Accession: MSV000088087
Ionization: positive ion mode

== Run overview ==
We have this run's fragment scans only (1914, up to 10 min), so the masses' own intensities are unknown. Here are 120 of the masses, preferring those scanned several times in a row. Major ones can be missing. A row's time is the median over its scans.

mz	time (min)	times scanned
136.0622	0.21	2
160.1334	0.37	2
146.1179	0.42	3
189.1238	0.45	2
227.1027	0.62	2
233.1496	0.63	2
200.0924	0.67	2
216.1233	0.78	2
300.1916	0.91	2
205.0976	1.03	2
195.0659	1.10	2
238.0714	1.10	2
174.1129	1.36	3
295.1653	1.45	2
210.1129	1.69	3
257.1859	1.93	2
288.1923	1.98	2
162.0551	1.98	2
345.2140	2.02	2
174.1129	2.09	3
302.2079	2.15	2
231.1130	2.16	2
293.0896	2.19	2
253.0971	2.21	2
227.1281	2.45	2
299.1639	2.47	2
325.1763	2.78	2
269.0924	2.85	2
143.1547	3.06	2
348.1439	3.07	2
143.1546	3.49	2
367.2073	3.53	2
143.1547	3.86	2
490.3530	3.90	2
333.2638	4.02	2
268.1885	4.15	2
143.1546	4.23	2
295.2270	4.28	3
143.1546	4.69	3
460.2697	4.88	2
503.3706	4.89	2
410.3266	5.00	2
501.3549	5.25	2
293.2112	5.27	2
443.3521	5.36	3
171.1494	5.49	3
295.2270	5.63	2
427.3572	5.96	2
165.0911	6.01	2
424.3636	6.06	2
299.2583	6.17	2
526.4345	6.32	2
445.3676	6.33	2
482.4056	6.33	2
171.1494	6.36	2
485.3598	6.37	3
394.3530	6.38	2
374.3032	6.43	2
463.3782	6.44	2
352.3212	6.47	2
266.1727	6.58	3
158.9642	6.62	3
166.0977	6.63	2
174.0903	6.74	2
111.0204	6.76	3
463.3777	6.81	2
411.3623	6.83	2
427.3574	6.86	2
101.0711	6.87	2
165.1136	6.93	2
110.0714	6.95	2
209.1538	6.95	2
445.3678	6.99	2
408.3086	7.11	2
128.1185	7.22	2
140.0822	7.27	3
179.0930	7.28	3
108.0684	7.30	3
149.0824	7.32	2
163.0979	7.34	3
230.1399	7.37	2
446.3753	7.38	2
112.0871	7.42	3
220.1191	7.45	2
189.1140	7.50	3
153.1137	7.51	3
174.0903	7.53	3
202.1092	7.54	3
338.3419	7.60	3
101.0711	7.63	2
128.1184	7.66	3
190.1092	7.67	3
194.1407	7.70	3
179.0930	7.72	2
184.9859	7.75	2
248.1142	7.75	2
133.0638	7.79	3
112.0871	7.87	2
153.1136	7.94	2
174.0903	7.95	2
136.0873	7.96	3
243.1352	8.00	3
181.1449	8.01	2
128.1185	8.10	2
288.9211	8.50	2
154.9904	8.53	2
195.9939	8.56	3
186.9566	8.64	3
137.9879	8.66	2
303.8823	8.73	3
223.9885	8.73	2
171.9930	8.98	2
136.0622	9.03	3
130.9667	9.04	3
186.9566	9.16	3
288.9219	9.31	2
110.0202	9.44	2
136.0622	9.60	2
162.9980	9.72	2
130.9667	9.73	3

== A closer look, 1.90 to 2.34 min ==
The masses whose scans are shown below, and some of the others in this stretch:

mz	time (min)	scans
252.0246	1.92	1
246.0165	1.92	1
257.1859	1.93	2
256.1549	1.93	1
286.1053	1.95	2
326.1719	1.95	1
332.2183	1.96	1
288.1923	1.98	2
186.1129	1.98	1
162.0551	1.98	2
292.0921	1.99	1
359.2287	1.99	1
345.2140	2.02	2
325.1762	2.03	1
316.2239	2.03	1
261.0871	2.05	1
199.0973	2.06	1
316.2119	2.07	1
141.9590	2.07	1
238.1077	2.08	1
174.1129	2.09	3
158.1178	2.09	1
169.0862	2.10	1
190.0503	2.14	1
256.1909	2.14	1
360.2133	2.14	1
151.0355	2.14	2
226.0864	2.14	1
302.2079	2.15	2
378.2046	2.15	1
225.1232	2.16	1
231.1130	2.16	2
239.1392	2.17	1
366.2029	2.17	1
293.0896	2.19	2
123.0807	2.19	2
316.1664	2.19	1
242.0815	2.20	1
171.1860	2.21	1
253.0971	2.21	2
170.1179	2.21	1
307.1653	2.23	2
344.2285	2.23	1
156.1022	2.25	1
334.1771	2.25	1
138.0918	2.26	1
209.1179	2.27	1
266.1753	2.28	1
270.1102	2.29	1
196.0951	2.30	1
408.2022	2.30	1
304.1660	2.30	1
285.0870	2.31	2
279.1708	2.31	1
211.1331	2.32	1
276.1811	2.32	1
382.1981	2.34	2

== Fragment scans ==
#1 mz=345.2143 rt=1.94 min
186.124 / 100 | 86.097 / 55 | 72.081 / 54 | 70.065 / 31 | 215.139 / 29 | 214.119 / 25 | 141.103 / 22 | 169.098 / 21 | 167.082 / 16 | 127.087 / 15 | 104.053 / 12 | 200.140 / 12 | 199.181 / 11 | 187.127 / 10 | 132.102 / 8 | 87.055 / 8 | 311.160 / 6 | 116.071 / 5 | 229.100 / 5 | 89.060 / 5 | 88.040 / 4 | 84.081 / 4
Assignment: C15H29N4O5+; most likely C15H28N4O5 as [M+H]+. No structure assigned. Estimated probability 0.97.
Assigned peaks:
70.065 C4H8N+
72.081 C4H10N+
84.081 C5H10N+
86.097 C5H12N+
87.055 C3H7N2O+
88.040 C3H6NO2+
89.060 C4H9O2+
116.071 C5H10NO2+
127.087 C6H11N2O+
132.102 C6H14NO2+
141.103 C7H13N2O+
167.082 C8H11N2O2+
169.098 C8H13N2O2+
186.124 C8H16N3O2+
199.181 C11H23N2O+
200.140 C9H18N3O2+
214.119 C9H16N3O3+
215.139 C10H19N2O3+

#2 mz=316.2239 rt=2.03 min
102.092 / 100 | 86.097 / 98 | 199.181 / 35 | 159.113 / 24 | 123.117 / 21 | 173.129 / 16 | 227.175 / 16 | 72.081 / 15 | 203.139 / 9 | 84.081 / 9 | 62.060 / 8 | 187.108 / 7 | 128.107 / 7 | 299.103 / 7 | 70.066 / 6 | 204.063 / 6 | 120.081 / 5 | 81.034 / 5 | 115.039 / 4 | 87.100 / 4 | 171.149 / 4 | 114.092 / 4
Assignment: C15H30N3O4+; most likely C15H29N3O4 as [M+H]+. No structure assigned. Estimated probability 0.94.
Assigned peaks:
62.060 C2H8NO+
70.066 C4H8N+
72.081 C4H10N+
81.034 C5H5O+
84.081 C5H10N+
86.097 C5H12N+
102.092 C5H12NO+
115.039 C5H7O3+
120.081 C8H10N+
123.117 C9H15+
128.107 C7H14NO+
159.113 C7H15N2O2+
171.149 C9H19N2O+
173.129 C8H17N2O2+
187.108 C8H15N2O3+
199.181 C11H23N2O+
203.139 C9H19N2O3+
227.175 C12H23N2O2+ loss of C3H7NO2

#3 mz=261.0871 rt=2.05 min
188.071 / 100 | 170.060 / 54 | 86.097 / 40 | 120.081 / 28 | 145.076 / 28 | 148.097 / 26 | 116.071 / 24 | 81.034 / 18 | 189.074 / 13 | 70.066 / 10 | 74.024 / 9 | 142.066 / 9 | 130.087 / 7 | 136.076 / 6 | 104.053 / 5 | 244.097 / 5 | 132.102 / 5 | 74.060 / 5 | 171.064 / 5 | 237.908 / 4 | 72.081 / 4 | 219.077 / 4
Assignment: [M+H]+ of C13H12N2O4; best candidate, uncertain: O=C(O)C1Cc2c([nH]c3ccccc23)C(C(=O)O)N1. Estimated probability 0.52.
Candidates for C13H12N2O4 [M+H]+, with the chance of each:
O=C(O)C1Cc2c([nH]c3ccccc23)C(C(=O)O)N1: 0.52
O=CC(=O)NC(Cc1c[nH]c2ccccc12)C(=O)O (in silico): 0.03
other: 0.45
Assigned peaks:
70.066 C4H8N+
74.024 C2H4NO2+
74.060 C3H8NO+
81.034 C5H5O+
120.081 C8H10N+
136.076 C8H10NO+
142.066 C10H8N+
145.076 C9H9N2+
170.060 C11H8NO+ loss of C2H5NO3
188.071 C11H10NO2+ loss of C2H3NO2

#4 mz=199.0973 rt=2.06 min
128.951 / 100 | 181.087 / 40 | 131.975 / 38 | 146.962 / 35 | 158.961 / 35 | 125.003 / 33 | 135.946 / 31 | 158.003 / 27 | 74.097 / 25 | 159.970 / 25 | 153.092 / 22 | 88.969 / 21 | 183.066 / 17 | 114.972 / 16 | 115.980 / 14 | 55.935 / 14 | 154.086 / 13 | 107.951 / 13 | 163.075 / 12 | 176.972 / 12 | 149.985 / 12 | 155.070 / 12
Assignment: Ion formula probably C10H15O4+. This scan alone may not settle the call. Some main peaks are unassigned, so the spectrum may be mixed.

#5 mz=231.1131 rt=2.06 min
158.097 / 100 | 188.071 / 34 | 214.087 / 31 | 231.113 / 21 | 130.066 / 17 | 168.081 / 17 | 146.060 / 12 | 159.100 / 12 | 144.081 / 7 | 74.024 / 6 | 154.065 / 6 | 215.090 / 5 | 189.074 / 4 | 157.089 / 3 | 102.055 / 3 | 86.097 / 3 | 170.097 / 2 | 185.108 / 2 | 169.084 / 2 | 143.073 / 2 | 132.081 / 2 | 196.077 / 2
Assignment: [M+H]+ of Tetrahydroharman-3-carboxylic acid (C13H14N2O2); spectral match. CC1NC(C(=O)O)Cc2c1[nH]c1ccccc21. Compound class: Alkaloids and derivatives / Harmala alkaloids.
Assigned peaks:
74.024 C2H4NO2+
102.055 C4H8NO2+
130.066 C9H8N+ indolylmethyl (quinolinium)
132.081 C9H10N+ loss of C4H5NO2
144.081 C10H10N+ loss of C3H5NO2
146.060 C9H8NO+ loss of C4H7NO
154.065 C11H8N+ loss of C2H7NO2
158.097 C11H12N+ loss of C2H3NO2
168.081 C12H10N+ loss of CH5NO2
170.097 C12H12N+ loss of CH3NO2
185.108 C12H13N2+ loss of CH2O2
188.071 C11H10NO2+ loss of C2H5N
196.077 C13H10NO+ loss of H2O + NH3
214.087 C13H12NO2+ loss of NH3
231.113 precursor

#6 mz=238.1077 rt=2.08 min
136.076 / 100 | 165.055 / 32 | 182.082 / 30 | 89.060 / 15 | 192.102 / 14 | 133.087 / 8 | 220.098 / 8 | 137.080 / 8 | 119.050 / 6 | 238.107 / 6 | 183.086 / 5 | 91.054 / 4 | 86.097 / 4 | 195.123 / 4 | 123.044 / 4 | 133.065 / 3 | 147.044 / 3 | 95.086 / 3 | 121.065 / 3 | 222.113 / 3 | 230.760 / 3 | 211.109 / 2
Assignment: C12H15NO4, [M+H]+, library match (level 2). SMILES CCC(=O)NC(Cc1ccc(O)cc1)C(=O)O.
Assigned peaks:
86.097 C5H12N+
89.060 C4H9O2+
91.054 C7H7+ benzyl/tropylium
119.050 C8H7O+
121.065 C8H9O+
123.044 C7H7O2+
133.087 C6H13O3+
136.076 C8H10NO+ tyrosine immonium
147.044 C9H7O2+ loss of C3H9NO2
165.055 C9H9O3+ (*C(Cc1ccc(O)cc1)C(=O)O)
182.082 C9H12NO3+ (*NC(Cc1ccc(O)cc1)C(=O)O)
192.102 C11H14NO2+ loss of CH2O2
220.098 C12H14NO3+ loss of H2O
238.107 precursor

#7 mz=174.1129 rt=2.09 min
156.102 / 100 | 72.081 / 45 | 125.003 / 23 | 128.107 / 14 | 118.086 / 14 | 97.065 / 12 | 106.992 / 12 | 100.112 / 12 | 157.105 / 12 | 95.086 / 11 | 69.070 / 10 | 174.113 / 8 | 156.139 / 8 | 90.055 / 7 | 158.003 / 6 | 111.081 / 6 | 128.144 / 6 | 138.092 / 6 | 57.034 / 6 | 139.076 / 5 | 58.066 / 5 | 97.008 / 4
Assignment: C8H16NO3+; most likely C8H15NO3 as [M+H]+. No structure assigned. Estimated probability 0.94.
Assigned peaks:
57.034 C3H5O+
58.066 C3H8N+
69.070 C5H9+
72.081 C4H10N+
90.055 C3H8NO2+ loss of C5H8O
95.086 C7H11+ loss of CH5NO3
97.065 C6H9O+ loss of C2H7NO2
100.112 C6H14N+ loss of C2H2O3
111.081 C7H11O+ loss of CH5NO2
118.086 C5H12NO2+ loss of C3H4O
128.107 C7H14NO+ loss of CH2O2
138.092 C8H12NO+ loss of 2 H2O
139.076 C8H11O2+ loss of H2O + NH3
156.102 C8H14NO2+ loss of H2O
174.113 precursor

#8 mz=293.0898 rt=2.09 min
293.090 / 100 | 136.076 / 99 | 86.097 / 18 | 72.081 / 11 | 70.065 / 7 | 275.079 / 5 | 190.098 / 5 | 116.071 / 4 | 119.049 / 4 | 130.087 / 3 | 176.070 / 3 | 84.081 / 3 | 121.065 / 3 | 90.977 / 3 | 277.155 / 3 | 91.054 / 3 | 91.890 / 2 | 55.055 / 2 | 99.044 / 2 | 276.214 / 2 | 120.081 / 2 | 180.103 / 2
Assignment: Candidate ion formulas, none certain: C10H18N2O6P+, score 0.73; C15H14N2NaO3+, score 0.09. The first would be C10H17N2O6P as [M+H]+. Assuming C10H18N2O6P+: fragment formulas: 275.079 C10H16N2O5P+, 136.076 C8H10NO+, 119.049 C8H7O+, 116.071 C5H10NO2+, 86.097 C5H12N+, 72.081 C4H10N+, 70.065 C4H8N+. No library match.

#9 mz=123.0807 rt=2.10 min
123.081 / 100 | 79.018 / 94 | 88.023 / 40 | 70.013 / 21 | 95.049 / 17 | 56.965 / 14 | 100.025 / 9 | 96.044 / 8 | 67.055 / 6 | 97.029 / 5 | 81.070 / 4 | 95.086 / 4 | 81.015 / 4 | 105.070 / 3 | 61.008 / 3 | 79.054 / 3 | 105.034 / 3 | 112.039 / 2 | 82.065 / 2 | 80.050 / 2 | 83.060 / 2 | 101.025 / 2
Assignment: C8H11O+; most likely C8H10O as [M+H]+. No structure assigned. Estimated probability 0.97.
Assigned peaks:
67.055 C5H7+ loss of C3H4O
79.018 C5H3O+ loss of C3H8
81.070 C6H9+ loss of C2H2O
95.049 C6H7O+ loss of C2H4
95.086 C7H11+ loss of CO
123.081 precursor

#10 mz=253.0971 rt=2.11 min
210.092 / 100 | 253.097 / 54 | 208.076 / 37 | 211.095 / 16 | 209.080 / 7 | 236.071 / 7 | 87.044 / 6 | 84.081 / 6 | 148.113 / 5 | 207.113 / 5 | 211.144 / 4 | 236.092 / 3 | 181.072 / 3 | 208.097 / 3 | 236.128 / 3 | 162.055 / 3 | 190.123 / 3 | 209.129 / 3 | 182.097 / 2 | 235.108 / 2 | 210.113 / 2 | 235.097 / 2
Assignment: Tentatively Oxcarbazepine, NC(=O)N1c2ccccc2CC(=O)c2ccccc21 or a related isomer (C15H12N2O2, [M+H]+). Estimated probability 0.67. Likely class: Benzazepines.
Candidates for C15H12N2O2 [M+H]+, with the chance of each:
Oxcarbazepine, NC(=O)N1c2ccccc2CC(=O)c2ccccc21: 0.35
NC(=O)N1C2=CC3OC3C=C2C=Cc2ccccc21: 0.10
Carbamazepine-10,11-epoxide, NC(=O)N1c2ccccc2C2OC2c2ccccc21: 0.04
2-Hydroxycarbamazepine, NC(=O)N1c2ccccc2C=Cc2cc(O)ccc21: 0.03
other: 0.48
Assigned peaks:
87.044 C4H7O2+
208.076 C14H10NO+ loss of CH3NO
210.092 C14H12NO+ loss of HNCO
236.071 C15H10NO2+ loss of NH3
253.097 precursor

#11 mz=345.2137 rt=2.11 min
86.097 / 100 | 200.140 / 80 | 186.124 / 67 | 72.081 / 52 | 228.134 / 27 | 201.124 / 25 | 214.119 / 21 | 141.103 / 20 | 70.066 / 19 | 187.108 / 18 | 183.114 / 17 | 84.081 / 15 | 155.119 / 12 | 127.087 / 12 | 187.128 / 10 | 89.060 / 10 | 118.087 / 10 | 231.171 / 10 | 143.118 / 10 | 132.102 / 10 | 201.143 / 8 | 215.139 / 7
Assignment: C15H29N4O5+; most likely C15H28N4O5 as [M+H]+. No structure assigned. Estimated probability 0.98.
Assigned peaks:
70.066 C4H8N+
72.081 C4H10N+
84.081 C5H10N+
86.097 C5H12N+
89.060 C4H9O2+
118.087 C5H12NO2+
127.087 C6H11N2O+
132.102 C6H14NO2+
141.103 C7H13N2O+
143.118 C7H15N2O+
155.119 C8H15N2O+
183.114 C9H15N2O2+
186.124 C8H16N3O2+
187.108 C8H15N2O3+
200.140 C9H18N3O2+
201.124 C9H17N2O3+
214.119 C9H16N3O3+
215.139 C10H19N2O3+
228.134 C10H18N3O3+
231.171 C11H23N2O3+

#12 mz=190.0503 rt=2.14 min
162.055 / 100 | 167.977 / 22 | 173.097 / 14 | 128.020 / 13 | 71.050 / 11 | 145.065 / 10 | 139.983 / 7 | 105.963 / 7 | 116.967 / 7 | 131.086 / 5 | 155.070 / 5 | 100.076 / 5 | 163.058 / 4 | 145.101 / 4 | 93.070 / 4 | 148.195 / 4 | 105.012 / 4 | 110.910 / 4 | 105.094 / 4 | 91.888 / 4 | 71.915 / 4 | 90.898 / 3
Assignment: Likely Kynurenic acid, O=C(O)c1cc(=O)c2ccccc2[nH]1 (C10H7NO3, [M+H]+). Estimated probability 0.72. Likely class: Quinolines and derivatives. This scan alone may not settle the call.
Candidates for C10H7NO3 [M+H]+, with the chance of each:
Kynurenic acid, O=C(O)c1cc(=O)c2ccccc2[nH]1: 0.72
other: 0.28
Assigned peaks:
162.055 C9H8NO2+ loss of CO

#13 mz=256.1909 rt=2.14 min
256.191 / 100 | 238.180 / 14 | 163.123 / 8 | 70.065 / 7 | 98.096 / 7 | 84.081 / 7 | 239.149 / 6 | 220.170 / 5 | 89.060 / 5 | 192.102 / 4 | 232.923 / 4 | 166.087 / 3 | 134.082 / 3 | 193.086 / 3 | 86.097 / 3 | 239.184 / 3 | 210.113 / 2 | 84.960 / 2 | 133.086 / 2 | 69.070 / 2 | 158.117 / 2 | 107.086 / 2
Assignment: Ion formula probably C14H26NO3+. Estimated probability 0.85.
Assigned peaks:
69.070 C5H9+
70.065 C4H8N+
84.081 C5H10N+
86.097 C5H12N+
98.096 C6H12N+
107.086 C8H11+
134.082 C5H12NO3+
158.117 C8H16NO2+ loss of C6H10O
220.170 C14H22NO+ loss of 2 H2O
238.180 C14H24NO2+ loss of H2O
256.191 precursor

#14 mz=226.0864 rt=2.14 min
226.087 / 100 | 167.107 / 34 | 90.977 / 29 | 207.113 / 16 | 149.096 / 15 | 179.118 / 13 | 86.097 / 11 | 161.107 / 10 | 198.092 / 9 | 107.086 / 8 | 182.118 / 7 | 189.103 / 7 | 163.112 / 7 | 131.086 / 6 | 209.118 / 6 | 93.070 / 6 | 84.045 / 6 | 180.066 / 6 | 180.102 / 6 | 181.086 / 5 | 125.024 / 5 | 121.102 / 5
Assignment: Ion formula probably C14H12NO2+. Another ion of the same compound would help confirm this.

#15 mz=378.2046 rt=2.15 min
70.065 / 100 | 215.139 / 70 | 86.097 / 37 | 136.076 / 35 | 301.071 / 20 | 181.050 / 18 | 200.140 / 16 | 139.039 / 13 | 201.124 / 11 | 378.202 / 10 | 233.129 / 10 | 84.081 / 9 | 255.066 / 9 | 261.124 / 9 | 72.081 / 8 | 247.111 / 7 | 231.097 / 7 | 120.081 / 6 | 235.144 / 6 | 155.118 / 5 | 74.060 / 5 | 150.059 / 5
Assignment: Low-mass fragments fit 155.118 C8H15N2O+, 139.039 C7H7O3+, 136.076 C8H10NO+, 120.081 C8H10N+, 86.097 C5H12N+, 84.081 C5H10N+, 72.081 C4H10N+, 70.065 C4H8N+. Often a marker: 136.076 (tyrosine immonium), 86.097 (leucine or isoleucine immonium), 70.065 (proline immonium); isomers are possible. Formula: undetermined. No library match.

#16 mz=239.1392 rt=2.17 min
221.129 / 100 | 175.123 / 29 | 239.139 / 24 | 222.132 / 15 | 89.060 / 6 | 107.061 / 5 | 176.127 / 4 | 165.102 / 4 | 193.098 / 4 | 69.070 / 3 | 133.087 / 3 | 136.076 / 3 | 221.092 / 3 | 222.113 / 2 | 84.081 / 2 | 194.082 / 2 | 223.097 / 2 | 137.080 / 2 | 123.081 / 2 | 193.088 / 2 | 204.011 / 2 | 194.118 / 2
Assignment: C12H19N2O3+; most likely C12H18N2O3 as [M+H]+. No structure assigned. Estimated probability 0.95.
Assigned peaks:
107.061 C6H7N2+
175.123 C11H15N2+ loss of CH2O2 + H2O
221.129 C12H17N2O2+ loss of H2O
239.139 precursor

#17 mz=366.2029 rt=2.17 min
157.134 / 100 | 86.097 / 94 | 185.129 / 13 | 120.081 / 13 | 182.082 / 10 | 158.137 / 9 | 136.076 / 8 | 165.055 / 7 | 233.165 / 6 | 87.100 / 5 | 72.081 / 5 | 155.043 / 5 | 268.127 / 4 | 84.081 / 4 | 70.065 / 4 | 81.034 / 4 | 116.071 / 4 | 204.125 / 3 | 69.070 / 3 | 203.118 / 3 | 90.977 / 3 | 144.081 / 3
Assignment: C18H28N3O5+; most likely C18H27N3O5 as [M+H]+. No structure assigned. Estimated probability 0.98. Likely class: Polypeptides.
Candidates for C18H27N3O5 [M+H]+, with the chance of each:
Ile-Ala-Tyr, CCC(C)C(N)C(=O)NC(C)C(=O)NC(Cc1ccc(O)cc1)C(=O)O: 0.17
Ala-Ile-Tyr, CCC(C)C(NC(=O)C(C)N)C(=O)NC(Cc1ccc(O)cc1)C(=O)O: 0.10
Leu-Ala-Tyr, CC(C)CC(N)C(=O)NC(C)C(=O)NC(Cc1ccc(O)cc1)C(=O)O: 0.06
other: 0.67
Assigned peaks:
72.081 C4H10N+
84.081 C5H10N+
86.097 C5H12N+
120.081 C8H10N+
136.076 C8H10NO+
157.134 C8H17N2O+
165.055 C9H9O3+
182.082 C9H12NO3+
185.129 C9H17N2O2+
233.165 C14H21N2O+

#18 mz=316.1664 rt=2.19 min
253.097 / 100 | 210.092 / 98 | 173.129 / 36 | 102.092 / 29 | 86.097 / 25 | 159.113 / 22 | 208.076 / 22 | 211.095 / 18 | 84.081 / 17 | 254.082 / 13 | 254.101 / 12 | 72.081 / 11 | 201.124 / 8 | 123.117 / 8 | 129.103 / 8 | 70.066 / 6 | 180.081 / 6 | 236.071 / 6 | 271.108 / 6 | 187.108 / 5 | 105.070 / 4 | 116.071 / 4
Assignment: Low-mass fragments fit 129.103 C6H13N2O+, 123.117 C9H15+, 102.092 C5H12NO+, 86.097 C5H12N+, 84.081 C5H10N+, 72.081 C4H10N+, 70.066 C4H8N+. Often a marker: 86.097 (leucine or isoleucine immonium), 84.081 (lysine or pipecolate immonium); isomers are possible. Candidate ion formulas, none certain: C17H22N3O3+, score 0.09. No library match.

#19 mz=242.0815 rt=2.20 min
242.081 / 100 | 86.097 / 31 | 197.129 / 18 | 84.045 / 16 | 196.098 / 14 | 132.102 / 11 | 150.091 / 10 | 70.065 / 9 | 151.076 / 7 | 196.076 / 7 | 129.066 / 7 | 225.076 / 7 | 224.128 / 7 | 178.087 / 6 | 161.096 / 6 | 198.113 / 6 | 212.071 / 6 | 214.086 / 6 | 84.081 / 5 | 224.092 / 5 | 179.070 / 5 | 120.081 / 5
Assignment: Precursor loses CO to 214.086, CH2O to 212.071, CH2O2 to 196.076. Low-mass fragments fit 120.081 C8H10N+, 86.097 C5H12N+, 84.081 C5H10N+, 84.045 C4H6NO+, 70.065 C4H8N+. Often a marker: 86.097 (leucine or isoleucine immonium), 84.081 (lysine or pipecolate immonium), 84.045 (glutamate or glutamine fragment); isomers are possible. Formula: undetermined. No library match.

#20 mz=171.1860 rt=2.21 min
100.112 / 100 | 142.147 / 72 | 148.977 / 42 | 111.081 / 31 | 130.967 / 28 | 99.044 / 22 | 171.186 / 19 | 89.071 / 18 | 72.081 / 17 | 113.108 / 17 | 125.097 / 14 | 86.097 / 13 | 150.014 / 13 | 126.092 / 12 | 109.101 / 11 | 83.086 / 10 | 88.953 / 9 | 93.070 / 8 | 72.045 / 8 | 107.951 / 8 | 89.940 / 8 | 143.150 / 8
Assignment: C10H23N2+; most likely C10H22N2 as [M+H]+. No structure assigned. Estimated probability 0.84.
Assigned peaks:
72.081 C4H10N+ loss of C6H13N
83.086 C6H11+ loss of C4H12N2
86.097 C5H12N+ loss of C5H11N
93.070 C7H9+
100.112 C6H14N+ loss of C4H9N
113.108 C6H13N2+ loss of C4H10
171.186 precursor

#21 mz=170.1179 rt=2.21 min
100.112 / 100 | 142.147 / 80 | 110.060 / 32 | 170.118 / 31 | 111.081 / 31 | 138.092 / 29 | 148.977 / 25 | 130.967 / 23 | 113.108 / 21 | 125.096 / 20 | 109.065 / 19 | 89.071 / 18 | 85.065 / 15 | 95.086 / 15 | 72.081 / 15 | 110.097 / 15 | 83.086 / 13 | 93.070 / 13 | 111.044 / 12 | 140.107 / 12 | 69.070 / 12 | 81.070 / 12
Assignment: C9H16NO2+; most likely C9H15NO2 as [M+H]+. No structure assigned. Estimated probability 0.80.
Assigned peaks:
69.070 C5H9+
72.081 C4H10N+ loss of C5H6O2
81.070 C6H9+ loss of C3H7NO2
83.086 C6H11+ loss of C3H5NO2
85.065 C5H9O+ loss of C4H7NO
93.070 C7H9+ loss of C2H7NO2
95.086 C7H11+ loss of C2H5NO2
100.112 C6H14N+ loss of C3H2O2
109.065 C7H9O+ loss of C2H7NO
110.060 C6H8NO+ loss of C3H8O
110.097 C7H12N+ loss of C2H4O2
111.044 C6H7O2+ loss of C3H9N
111.081 C7H11O+ loss of C2H5NO
125.096 C8H13O+ loss of CH3NO
138.092 C8H12NO+ loss of CH4O
140.107 C8H14NO+ loss of CH2O
170.118 precursor

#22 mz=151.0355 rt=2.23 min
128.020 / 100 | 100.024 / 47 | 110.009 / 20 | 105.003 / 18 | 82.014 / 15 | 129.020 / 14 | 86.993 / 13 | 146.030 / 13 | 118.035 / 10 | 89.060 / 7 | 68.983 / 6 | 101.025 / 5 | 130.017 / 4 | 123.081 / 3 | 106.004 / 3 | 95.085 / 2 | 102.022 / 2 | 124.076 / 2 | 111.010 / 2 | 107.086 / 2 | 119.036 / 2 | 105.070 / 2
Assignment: Probably not a sample metabolite as such: magnesium adduct ion, MgC5H7N2O2+. Estimated probability 0.79.

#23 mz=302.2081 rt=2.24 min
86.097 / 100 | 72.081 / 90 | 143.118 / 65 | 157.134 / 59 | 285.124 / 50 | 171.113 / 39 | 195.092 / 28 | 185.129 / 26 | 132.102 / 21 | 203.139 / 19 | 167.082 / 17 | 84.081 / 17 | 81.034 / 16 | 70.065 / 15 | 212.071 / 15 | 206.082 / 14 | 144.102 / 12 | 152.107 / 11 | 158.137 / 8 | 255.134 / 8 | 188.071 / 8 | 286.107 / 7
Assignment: C14H28N3O4+; most likely C14H27N3O4 as [M+H]+. No structure assigned. Estimated probability 0.94.
Assigned peaks:
70.065 C4H8N+
72.081 C4H10N+
81.034 C5H5O+
84.081 C5H10N+
86.097 C5H12N+
132.102 C6H14NO2+
143.118 C7H15N2O+
144.102 C7H14NO2+
152.107 C9H14NO+
157.134 C8H17N2O+
171.113 C8H15N2O2+
185.129 C9H17N2O2+
203.139 C9H19N2O3+ loss of C5H9NO

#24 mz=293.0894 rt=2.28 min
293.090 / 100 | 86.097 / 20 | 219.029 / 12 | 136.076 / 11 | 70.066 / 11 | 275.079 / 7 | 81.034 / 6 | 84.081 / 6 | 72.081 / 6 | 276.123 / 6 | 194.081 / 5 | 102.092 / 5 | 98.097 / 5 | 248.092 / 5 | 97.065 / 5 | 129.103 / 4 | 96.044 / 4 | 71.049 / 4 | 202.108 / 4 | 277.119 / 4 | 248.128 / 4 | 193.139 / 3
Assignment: Precursor loses H2O to 275.079. Candidate ion formulas, none certain: C10H18N2O6P+, score 0.71. The first would be C10H17N2O6P as [M+H]+. Assuming C10H18N2O6P+: assigned ions: 275.079 C10H16N2O5P+, 194.081 C10H12NO3+, 136.076 C8H10NO+, 129.103 C6H13N2O+, 102.092 C5H12NO+, 98.097 C6H12N+, 97.065 C6H9O+, 96.044 C5H6NO+, 86.097 C5H12N+, 84.081 C5H10N+, 81.034 C5H5O+, 72.081 C4H10N+, 71.049 C4H7O+, 70.066 C4H8N+. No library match.

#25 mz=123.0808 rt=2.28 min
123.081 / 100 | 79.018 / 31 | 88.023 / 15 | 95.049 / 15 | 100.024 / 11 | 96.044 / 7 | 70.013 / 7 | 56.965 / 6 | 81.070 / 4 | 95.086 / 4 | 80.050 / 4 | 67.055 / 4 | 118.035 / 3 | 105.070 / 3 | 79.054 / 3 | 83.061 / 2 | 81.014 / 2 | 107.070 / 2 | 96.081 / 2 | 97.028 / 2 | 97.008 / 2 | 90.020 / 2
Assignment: C8H11O+; most likely C8H10O as [M+H]+. No structure assigned. Estimated probability 0.83.
Candidates for C8H10O [M+H]+, with the chance of each:
1-Phenylethanol, CC(O)c1ccccc1: 0.12
2-Phenylethanol, OCCc1ccccc1: 0.05
2-Methylbenzyl alcohol, Cc1ccccc1CO: 0.05
other: 0.78
Assigned peaks:
67.055 C5H7+ loss of C3H4O
79.018 C5H3O+ loss of C3H8
79.054 C6H7+ loss of C2H4O
81.070 C6H9+ loss of C2H2O
95.049 C6H7O+ loss of C2H4
95.086 C7H11+ loss of CO
105.070 C8H9+ loss of H2O
123.081 precursor

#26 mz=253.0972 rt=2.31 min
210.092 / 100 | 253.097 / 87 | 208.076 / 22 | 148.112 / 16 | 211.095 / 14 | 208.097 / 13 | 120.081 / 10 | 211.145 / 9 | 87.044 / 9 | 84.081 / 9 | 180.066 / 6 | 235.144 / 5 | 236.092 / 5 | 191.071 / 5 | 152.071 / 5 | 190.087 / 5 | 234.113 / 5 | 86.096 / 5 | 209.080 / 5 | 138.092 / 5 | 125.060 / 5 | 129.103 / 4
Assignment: C15H13N2O2+; most likely C15H12N2O2 as [M+H]+. No structure assigned. Estimated probability 0.90.
Candidates for C15H12N2O2 [M+H]+, with the chance of each:
2-Hydroxycarbamazepine, NC(=O)N1c2ccccc2C=Cc2cc(O)ccc21: 0.10
Carbamazepine-10,11-epoxide, NC(=O)N1c2ccccc2C2OC2c2ccccc21: 0.09
3-Hydroxycarbamazepine, NC(=O)N1c2ccccc2C=Cc2ccc(O)cc21: 0.06
other: 0.75
Assigned peaks:
87.044 C4H7O2+
125.060 C7H9O2+
208.076 C14H10NO+ loss of CH3NO
210.092 C14H12NO+ loss of HNCO
253.097 precursor

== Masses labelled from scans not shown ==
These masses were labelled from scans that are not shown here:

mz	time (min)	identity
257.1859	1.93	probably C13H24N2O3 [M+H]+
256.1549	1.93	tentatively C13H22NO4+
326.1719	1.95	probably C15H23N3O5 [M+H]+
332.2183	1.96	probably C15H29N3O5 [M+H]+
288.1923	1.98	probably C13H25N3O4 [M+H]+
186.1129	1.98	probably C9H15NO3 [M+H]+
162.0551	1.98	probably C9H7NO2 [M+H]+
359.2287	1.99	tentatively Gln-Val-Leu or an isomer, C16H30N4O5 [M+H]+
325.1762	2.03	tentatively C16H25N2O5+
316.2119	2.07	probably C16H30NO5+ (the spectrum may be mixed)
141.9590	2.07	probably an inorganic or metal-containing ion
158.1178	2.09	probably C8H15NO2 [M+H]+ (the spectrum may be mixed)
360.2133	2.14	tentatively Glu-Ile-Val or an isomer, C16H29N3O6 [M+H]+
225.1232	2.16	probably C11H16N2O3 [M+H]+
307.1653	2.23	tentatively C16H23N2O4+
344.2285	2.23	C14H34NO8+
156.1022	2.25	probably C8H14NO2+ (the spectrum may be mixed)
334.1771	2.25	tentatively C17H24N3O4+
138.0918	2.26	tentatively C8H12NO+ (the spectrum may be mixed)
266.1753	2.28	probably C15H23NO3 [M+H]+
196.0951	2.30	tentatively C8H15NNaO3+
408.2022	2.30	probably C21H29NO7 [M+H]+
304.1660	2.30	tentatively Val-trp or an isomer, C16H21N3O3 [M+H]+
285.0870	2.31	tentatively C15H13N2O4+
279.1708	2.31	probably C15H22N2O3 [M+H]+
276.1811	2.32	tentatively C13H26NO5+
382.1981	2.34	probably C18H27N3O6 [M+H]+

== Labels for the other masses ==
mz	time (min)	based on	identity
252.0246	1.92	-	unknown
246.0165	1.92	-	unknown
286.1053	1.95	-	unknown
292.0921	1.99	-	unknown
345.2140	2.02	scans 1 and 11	probably C15H28N4O5 [M+H]+
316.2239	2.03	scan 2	probably C15H29N3O4 [M+H]+
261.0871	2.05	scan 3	tentatively O=C(O)C1Cc2c([nH]c3ccccc23)C(C(=O)O)N1, C13H12N2O4 [M+H]+
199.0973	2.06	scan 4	tentatively C10H15O4+ (the spectrum may be mixed)
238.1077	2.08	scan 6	putatively CCC(=O)NC(Cc1ccc(O)cc1)C(=O)O, C12H15NO4 [M+H]+
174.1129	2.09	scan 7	probably C8H15NO3 [M+H]+
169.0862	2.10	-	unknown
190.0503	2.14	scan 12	likely Kynurenic acid, C10H7NO3 [M+H]+
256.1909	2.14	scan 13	tentatively C14H26NO3+
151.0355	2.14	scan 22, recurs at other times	probably a magnesium adduct ion (perhaps background, or a peak's tail)
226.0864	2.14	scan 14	tentatively C14H12NO2+
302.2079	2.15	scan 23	probably C14H27N3O4 [M+H]+
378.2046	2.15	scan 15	unknown
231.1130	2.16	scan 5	putatively Tetrahydroharman-3-carboxylic acid, C13H14N2O2 [M+H]+
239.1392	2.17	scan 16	probably C12H18N2O3 [M+H]+
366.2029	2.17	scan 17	probably C18H27N3O5 [M+H]+
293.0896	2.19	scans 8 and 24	unknown
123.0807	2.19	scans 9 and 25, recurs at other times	probably C8H10O [M+H]+ (perhaps background, or a peak's tail)
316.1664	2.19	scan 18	unknown
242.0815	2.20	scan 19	unknown
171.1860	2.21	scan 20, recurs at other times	probably C10H22N2 [M+H]+ (perhaps background, or a peak's tail)
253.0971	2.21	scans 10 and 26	tentatively Oxcarbazepine or an isomer, C15H12N2O2 [M+H]+
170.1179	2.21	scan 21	probably C9H15NO2 [M+H]+
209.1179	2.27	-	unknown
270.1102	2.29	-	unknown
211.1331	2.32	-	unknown